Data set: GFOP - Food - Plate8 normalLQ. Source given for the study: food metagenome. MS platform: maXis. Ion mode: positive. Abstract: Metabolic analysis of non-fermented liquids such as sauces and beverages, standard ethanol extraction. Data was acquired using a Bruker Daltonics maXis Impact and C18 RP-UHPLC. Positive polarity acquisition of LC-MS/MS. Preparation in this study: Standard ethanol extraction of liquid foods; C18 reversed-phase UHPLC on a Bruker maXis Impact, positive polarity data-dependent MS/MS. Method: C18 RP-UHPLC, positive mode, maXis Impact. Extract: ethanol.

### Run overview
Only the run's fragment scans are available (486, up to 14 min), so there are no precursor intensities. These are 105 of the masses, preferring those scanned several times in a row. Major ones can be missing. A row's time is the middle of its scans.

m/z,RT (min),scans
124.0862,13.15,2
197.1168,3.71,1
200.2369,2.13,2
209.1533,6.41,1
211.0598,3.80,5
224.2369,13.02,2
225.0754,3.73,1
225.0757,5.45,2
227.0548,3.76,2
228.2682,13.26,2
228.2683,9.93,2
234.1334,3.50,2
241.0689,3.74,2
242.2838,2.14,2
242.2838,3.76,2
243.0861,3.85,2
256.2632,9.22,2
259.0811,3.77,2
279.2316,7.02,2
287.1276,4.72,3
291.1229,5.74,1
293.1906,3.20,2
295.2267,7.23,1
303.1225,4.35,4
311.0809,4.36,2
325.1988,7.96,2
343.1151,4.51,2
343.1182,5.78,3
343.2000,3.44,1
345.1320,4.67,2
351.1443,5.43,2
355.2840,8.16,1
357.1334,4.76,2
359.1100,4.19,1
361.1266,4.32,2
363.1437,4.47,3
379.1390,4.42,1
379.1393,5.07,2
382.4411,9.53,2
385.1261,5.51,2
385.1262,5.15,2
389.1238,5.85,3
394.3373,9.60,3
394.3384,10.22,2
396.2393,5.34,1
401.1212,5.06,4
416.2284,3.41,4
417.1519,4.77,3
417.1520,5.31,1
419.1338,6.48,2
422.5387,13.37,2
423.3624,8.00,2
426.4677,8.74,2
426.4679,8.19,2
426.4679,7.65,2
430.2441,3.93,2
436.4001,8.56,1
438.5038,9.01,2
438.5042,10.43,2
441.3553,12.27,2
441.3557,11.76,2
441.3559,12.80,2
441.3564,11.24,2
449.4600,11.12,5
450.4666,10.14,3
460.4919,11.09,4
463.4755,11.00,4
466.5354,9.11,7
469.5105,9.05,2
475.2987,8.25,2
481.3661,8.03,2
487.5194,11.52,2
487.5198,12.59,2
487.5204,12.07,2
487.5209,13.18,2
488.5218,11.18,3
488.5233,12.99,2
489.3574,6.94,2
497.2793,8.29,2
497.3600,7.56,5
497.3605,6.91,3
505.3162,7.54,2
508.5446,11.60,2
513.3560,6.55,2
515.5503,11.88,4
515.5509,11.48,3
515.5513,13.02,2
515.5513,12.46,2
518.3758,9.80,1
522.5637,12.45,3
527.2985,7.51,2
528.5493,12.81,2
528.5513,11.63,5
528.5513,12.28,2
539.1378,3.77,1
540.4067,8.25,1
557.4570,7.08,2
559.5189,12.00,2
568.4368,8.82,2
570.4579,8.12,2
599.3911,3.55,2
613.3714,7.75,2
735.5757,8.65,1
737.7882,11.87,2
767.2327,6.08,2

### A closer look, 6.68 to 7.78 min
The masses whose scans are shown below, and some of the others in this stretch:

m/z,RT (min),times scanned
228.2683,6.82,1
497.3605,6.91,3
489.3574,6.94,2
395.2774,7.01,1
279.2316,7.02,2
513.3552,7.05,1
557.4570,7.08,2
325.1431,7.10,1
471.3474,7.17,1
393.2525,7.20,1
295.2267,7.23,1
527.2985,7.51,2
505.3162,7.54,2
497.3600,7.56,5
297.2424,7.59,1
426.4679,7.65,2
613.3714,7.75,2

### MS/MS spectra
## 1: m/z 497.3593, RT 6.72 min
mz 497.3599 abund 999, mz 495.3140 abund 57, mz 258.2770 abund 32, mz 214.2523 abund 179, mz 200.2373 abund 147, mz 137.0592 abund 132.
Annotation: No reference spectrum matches. Candidate ion formulas, none certain: C27H49N2O6+ 0.27.

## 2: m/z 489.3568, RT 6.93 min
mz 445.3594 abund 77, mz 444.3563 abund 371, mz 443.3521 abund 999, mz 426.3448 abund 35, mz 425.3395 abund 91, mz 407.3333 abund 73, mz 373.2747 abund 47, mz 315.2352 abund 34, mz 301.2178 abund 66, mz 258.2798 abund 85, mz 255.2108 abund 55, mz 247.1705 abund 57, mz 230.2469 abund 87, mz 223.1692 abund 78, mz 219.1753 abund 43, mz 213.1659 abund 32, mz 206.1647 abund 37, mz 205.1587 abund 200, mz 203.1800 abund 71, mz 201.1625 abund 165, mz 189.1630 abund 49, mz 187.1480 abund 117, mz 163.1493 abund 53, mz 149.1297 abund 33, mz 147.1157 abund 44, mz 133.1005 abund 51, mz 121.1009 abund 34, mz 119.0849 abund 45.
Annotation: [M+H]+ of C30H48O5; a weak lead is Asiatic Acid, CC1CCC2(C(=O)O)CCC3(C)C(=CCC4C5(C)CC(O)C(O)C(C)(CO)C5CCC43C)C2C1C or something close to it. (p = 0.57). Class: Prenol lipids.
Ranked candidates for C30H48O5 [M+H]+: Asiatic Acid, CC1CCC2(C(=O)O)CCC3(C)C(=CCC4C5(C)CC(O)C(O)C(C)(CO)C5CCC43C)C2C1C 0.27 | bayogenin, CC1(C)CCC2(C(=O)O)CCC3(C)C(=CCC4C5(C)CC(O)C(O)C(C)(CO)C5CCC43C)C2C1 0.22 | euscaphic acid, CC1CCC2(C(=O)O)CCC3(C)C(=CCC4C5(C)CC(O)C(O)C(C)(C)C5CCC43C)C2C1(C)O 0.17 | CC1C(O)CC2(C(=O)O)CCC3(C)C(=CCC4C5(C)CC(O)C(O)C(C)(C)C5CCC43C)C2C1C 0.04 | not listed 0.30

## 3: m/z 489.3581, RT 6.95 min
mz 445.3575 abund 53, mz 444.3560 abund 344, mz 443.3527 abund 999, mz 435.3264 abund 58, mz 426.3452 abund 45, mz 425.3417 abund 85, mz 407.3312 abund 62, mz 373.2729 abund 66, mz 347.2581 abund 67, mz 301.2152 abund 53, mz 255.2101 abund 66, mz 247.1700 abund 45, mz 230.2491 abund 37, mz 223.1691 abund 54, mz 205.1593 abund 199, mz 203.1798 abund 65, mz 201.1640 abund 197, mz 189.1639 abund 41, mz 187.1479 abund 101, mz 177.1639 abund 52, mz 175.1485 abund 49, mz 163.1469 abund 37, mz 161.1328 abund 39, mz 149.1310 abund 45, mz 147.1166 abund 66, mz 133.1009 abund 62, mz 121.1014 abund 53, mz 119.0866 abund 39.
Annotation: The ion is C30H49O5+.

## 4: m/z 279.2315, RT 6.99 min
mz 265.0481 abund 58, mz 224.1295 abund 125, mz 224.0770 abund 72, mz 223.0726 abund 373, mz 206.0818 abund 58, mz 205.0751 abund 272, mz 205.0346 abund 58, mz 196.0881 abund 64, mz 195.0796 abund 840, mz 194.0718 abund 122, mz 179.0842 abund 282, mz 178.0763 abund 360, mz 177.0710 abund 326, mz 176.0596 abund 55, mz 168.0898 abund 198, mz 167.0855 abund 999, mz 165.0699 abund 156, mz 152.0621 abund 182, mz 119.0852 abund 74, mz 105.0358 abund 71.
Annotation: The ion is C18H31O2+. This scan alone may not settle the call. Some main peaks are unassigned, so the spectrum may be mixed.

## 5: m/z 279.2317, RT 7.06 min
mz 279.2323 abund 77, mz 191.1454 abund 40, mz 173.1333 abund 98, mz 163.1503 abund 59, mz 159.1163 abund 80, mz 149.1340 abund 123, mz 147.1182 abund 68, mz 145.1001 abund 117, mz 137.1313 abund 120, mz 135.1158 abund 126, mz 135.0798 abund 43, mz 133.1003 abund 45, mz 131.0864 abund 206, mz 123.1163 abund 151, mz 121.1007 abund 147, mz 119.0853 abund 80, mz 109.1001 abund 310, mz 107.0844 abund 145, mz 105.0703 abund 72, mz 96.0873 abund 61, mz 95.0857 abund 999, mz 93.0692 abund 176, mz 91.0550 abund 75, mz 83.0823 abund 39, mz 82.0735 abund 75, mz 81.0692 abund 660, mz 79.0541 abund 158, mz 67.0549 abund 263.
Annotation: Likely the lipid FA 18:3 (C18H30O2, [M+H]+). (p = 0.82)

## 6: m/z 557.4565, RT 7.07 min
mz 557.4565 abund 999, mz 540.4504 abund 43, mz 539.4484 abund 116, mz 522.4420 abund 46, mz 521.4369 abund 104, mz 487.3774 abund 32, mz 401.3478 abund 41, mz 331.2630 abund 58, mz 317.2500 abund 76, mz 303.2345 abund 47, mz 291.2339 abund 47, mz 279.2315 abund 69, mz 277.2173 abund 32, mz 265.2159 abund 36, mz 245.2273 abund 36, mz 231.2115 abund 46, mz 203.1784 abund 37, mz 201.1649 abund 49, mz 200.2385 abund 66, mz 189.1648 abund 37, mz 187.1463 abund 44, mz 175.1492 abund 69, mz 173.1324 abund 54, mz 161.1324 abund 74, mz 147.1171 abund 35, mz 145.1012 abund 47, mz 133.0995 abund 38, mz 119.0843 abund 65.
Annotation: Comes out with scan 5, and the two masses fit one molecule, C18H30O2, as [M+H]+ there and [2M+H]+ here. The ion is then C36H61O4+.

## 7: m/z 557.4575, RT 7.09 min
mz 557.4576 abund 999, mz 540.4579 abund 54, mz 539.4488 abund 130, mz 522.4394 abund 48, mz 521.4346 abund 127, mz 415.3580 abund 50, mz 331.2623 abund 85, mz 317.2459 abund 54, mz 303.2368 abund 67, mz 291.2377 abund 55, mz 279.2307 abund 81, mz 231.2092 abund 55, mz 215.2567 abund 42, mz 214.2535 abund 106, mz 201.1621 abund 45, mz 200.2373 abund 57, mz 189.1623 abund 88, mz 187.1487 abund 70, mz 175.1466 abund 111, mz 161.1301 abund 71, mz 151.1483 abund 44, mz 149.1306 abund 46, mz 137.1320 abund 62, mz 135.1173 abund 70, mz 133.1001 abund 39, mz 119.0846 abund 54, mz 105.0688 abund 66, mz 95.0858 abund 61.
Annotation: Elutes with scan 5, and together they fit one molecule, C18H30O2, as [M+H]+ there and [2M+H]+ here. From this scan alone: Possibly a dimer of the ion at 279.2307. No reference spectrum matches. No confident formula. Neutral losses: 2 H2O to 521.4346. Small ions: 137.1320 C10H17+, 133.1001 C10H13+, 119.0846 C9H11+, 105.0688 C8H9+, 95.0858 C7H11+.

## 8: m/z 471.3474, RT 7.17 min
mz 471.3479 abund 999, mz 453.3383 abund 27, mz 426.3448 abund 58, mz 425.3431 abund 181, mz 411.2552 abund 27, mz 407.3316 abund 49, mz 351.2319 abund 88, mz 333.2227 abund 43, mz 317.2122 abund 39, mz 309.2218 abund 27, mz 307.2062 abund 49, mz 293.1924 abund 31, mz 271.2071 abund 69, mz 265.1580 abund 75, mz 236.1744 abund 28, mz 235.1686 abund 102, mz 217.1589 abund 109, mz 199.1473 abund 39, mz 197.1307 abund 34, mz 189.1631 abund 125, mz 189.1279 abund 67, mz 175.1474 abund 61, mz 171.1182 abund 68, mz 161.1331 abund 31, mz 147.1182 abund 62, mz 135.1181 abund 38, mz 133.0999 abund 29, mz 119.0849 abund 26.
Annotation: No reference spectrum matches. No confident formula. Small ions: 119.0849 C9H11+.

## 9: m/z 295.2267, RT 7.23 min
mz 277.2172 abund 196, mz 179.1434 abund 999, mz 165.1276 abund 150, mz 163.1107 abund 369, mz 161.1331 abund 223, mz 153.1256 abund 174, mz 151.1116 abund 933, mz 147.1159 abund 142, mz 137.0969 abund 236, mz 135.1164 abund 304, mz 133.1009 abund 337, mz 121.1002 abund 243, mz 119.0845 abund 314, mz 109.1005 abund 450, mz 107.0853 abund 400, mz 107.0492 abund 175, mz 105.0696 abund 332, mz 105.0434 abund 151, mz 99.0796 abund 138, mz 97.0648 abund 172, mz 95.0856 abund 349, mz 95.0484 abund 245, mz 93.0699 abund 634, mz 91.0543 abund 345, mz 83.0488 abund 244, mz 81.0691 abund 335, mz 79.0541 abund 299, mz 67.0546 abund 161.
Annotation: Fragment formulas: 151.1116 C10H15O+, 109.1005 C8H13+, 93.0699 C7H9+. The ion is C18H31O3+. (p = 1.00)

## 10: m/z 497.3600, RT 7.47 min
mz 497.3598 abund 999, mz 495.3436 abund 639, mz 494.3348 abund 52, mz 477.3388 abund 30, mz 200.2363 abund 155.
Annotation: Tentative composition C30H50NaO4+.

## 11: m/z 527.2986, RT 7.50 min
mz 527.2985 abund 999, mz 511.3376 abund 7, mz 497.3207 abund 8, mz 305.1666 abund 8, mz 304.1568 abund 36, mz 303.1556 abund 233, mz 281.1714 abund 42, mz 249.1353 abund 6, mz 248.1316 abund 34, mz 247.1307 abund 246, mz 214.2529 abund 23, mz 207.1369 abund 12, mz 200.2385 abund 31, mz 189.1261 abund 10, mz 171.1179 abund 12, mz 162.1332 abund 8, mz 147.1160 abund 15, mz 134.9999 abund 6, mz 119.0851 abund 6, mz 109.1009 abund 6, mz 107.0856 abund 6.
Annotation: Peaks explained: 303.1556 C16H24NaO4+, 281.1714 C14H26NaO4+, 207.1369 C13H19O2+, 147.1160 C11H15+. Tentative composition C29H44NaO7+.

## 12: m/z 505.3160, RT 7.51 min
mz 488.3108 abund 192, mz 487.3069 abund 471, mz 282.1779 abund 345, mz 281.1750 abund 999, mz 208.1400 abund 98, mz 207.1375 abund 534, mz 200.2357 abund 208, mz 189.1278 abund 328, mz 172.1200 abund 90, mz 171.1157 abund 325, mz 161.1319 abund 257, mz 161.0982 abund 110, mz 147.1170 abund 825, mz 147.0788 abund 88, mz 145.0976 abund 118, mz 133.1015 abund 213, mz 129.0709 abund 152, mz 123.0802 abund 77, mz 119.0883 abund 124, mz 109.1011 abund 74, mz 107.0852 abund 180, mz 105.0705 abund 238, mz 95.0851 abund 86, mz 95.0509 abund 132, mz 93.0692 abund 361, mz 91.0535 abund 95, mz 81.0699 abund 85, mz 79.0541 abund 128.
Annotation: Assigned product ions: 207.1375 C13H19O2+, 171.1157 C13H15+, 161.1319 C12H17+, 147.1170 C11H15+, 133.1015 C10H13+, 93.0692 C7H9+. The ion is C29H45O7+.

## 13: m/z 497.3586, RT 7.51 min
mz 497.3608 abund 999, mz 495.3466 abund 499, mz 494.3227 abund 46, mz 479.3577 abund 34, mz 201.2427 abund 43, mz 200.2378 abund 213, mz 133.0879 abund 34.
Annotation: Tentative composition C30H50NaO4+. This scan alone may not settle the call.

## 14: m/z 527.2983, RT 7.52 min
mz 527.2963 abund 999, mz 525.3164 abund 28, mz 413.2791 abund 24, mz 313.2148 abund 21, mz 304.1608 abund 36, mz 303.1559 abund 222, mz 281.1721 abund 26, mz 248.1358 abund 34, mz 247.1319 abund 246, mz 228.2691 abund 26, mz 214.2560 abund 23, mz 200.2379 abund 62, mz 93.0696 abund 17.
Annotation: Tentative composition C29H44NaO7+. (p = 0.65)

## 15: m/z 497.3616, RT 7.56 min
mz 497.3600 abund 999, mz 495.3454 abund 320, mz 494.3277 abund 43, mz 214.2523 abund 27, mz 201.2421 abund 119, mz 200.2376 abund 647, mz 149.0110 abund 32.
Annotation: Tentative composition C30H50NaO4+. This scan alone may not settle the call.

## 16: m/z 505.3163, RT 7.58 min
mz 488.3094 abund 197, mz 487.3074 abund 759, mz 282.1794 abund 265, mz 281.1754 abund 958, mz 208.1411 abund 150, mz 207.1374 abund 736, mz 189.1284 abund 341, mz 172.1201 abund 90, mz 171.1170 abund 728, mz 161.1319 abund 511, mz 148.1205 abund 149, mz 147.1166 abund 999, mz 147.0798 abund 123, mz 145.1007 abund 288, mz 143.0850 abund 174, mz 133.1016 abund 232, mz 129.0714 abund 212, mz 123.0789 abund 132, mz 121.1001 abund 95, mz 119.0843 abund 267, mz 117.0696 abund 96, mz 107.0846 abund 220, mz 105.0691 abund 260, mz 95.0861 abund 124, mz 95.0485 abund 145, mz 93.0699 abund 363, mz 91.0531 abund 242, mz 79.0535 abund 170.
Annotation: The ion is C29H45O7+. (p = 0.96)

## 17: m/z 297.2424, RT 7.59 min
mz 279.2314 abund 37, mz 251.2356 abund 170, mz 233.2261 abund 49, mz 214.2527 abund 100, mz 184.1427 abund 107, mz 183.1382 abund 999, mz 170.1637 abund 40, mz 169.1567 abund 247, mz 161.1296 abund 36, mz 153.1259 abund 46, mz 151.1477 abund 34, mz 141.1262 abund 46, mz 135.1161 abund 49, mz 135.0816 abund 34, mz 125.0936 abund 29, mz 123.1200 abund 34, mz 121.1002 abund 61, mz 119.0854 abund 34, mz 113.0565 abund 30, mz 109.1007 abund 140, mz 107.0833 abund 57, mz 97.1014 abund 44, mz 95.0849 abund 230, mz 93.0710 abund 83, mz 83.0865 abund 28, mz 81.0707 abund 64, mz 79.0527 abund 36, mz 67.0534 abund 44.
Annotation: Tentative composition C18H33O3+. The call may need more than this one scan. (p = 0.73)

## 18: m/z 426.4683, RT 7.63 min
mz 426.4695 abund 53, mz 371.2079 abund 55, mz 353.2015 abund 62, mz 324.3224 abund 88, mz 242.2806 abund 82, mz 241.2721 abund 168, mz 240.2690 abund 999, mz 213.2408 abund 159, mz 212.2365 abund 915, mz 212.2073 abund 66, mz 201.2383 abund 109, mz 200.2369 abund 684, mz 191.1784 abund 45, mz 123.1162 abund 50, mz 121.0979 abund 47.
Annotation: Fragments: 212.2365 C14H30N+, 200.2369 C13H30N+, 123.1162 C9H15+. The ion is C28H60NO+. (p = 0.99)

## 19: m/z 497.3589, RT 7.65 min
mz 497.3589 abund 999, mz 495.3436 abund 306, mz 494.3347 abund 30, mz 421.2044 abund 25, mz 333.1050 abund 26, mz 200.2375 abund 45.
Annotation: Tentative composition C30H50NaO4+. This scan alone may not settle the call.

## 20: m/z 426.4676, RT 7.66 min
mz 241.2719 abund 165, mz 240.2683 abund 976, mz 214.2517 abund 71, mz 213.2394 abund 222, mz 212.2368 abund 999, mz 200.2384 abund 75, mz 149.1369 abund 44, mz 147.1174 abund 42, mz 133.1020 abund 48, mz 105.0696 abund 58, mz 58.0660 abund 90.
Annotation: Assigned product ions: 240.2683 C16H34N+, 214.2517 C14H32N+, 212.2368 C14H30N+. The ion is C28H60NO+. (p = 0.99)

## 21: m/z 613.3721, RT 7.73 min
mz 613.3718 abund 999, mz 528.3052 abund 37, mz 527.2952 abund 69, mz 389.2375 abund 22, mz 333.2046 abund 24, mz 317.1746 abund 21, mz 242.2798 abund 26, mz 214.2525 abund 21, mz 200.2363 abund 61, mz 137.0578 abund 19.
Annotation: Tentative composition C34H54NaO8+. This scan alone may not settle the call.

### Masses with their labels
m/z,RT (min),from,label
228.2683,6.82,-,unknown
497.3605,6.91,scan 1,unknown
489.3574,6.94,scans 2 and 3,"tentatively Asiatic Acid or an isomer, C30H48O5 [M+H]+"
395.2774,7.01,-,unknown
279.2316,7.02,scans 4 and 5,"likely FA 18:3, C18H30O2 [M+H]+"
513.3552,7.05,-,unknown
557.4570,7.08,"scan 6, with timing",probably [2M+H]+ of the molecule that gives 279.2316 (likely FA 18:3)
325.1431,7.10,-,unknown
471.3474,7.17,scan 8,unknown
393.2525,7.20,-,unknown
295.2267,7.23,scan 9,C18H31O3+
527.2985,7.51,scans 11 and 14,tentatively C29H44NaO7+
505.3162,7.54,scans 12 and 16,probably C29H45O7+
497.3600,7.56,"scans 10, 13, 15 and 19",tentatively C30H50NaO4+
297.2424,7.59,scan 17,tentatively C18H33O3+
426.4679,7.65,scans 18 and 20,C28H60NO+
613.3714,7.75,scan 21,tentatively C34H54NaO8+

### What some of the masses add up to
- At 7.02 min, 2 masses probably come from one molecule, likely FA 18:3 (C18H30O2): 279.2316 [M+H]+ and 557.4570 [2M+H]+.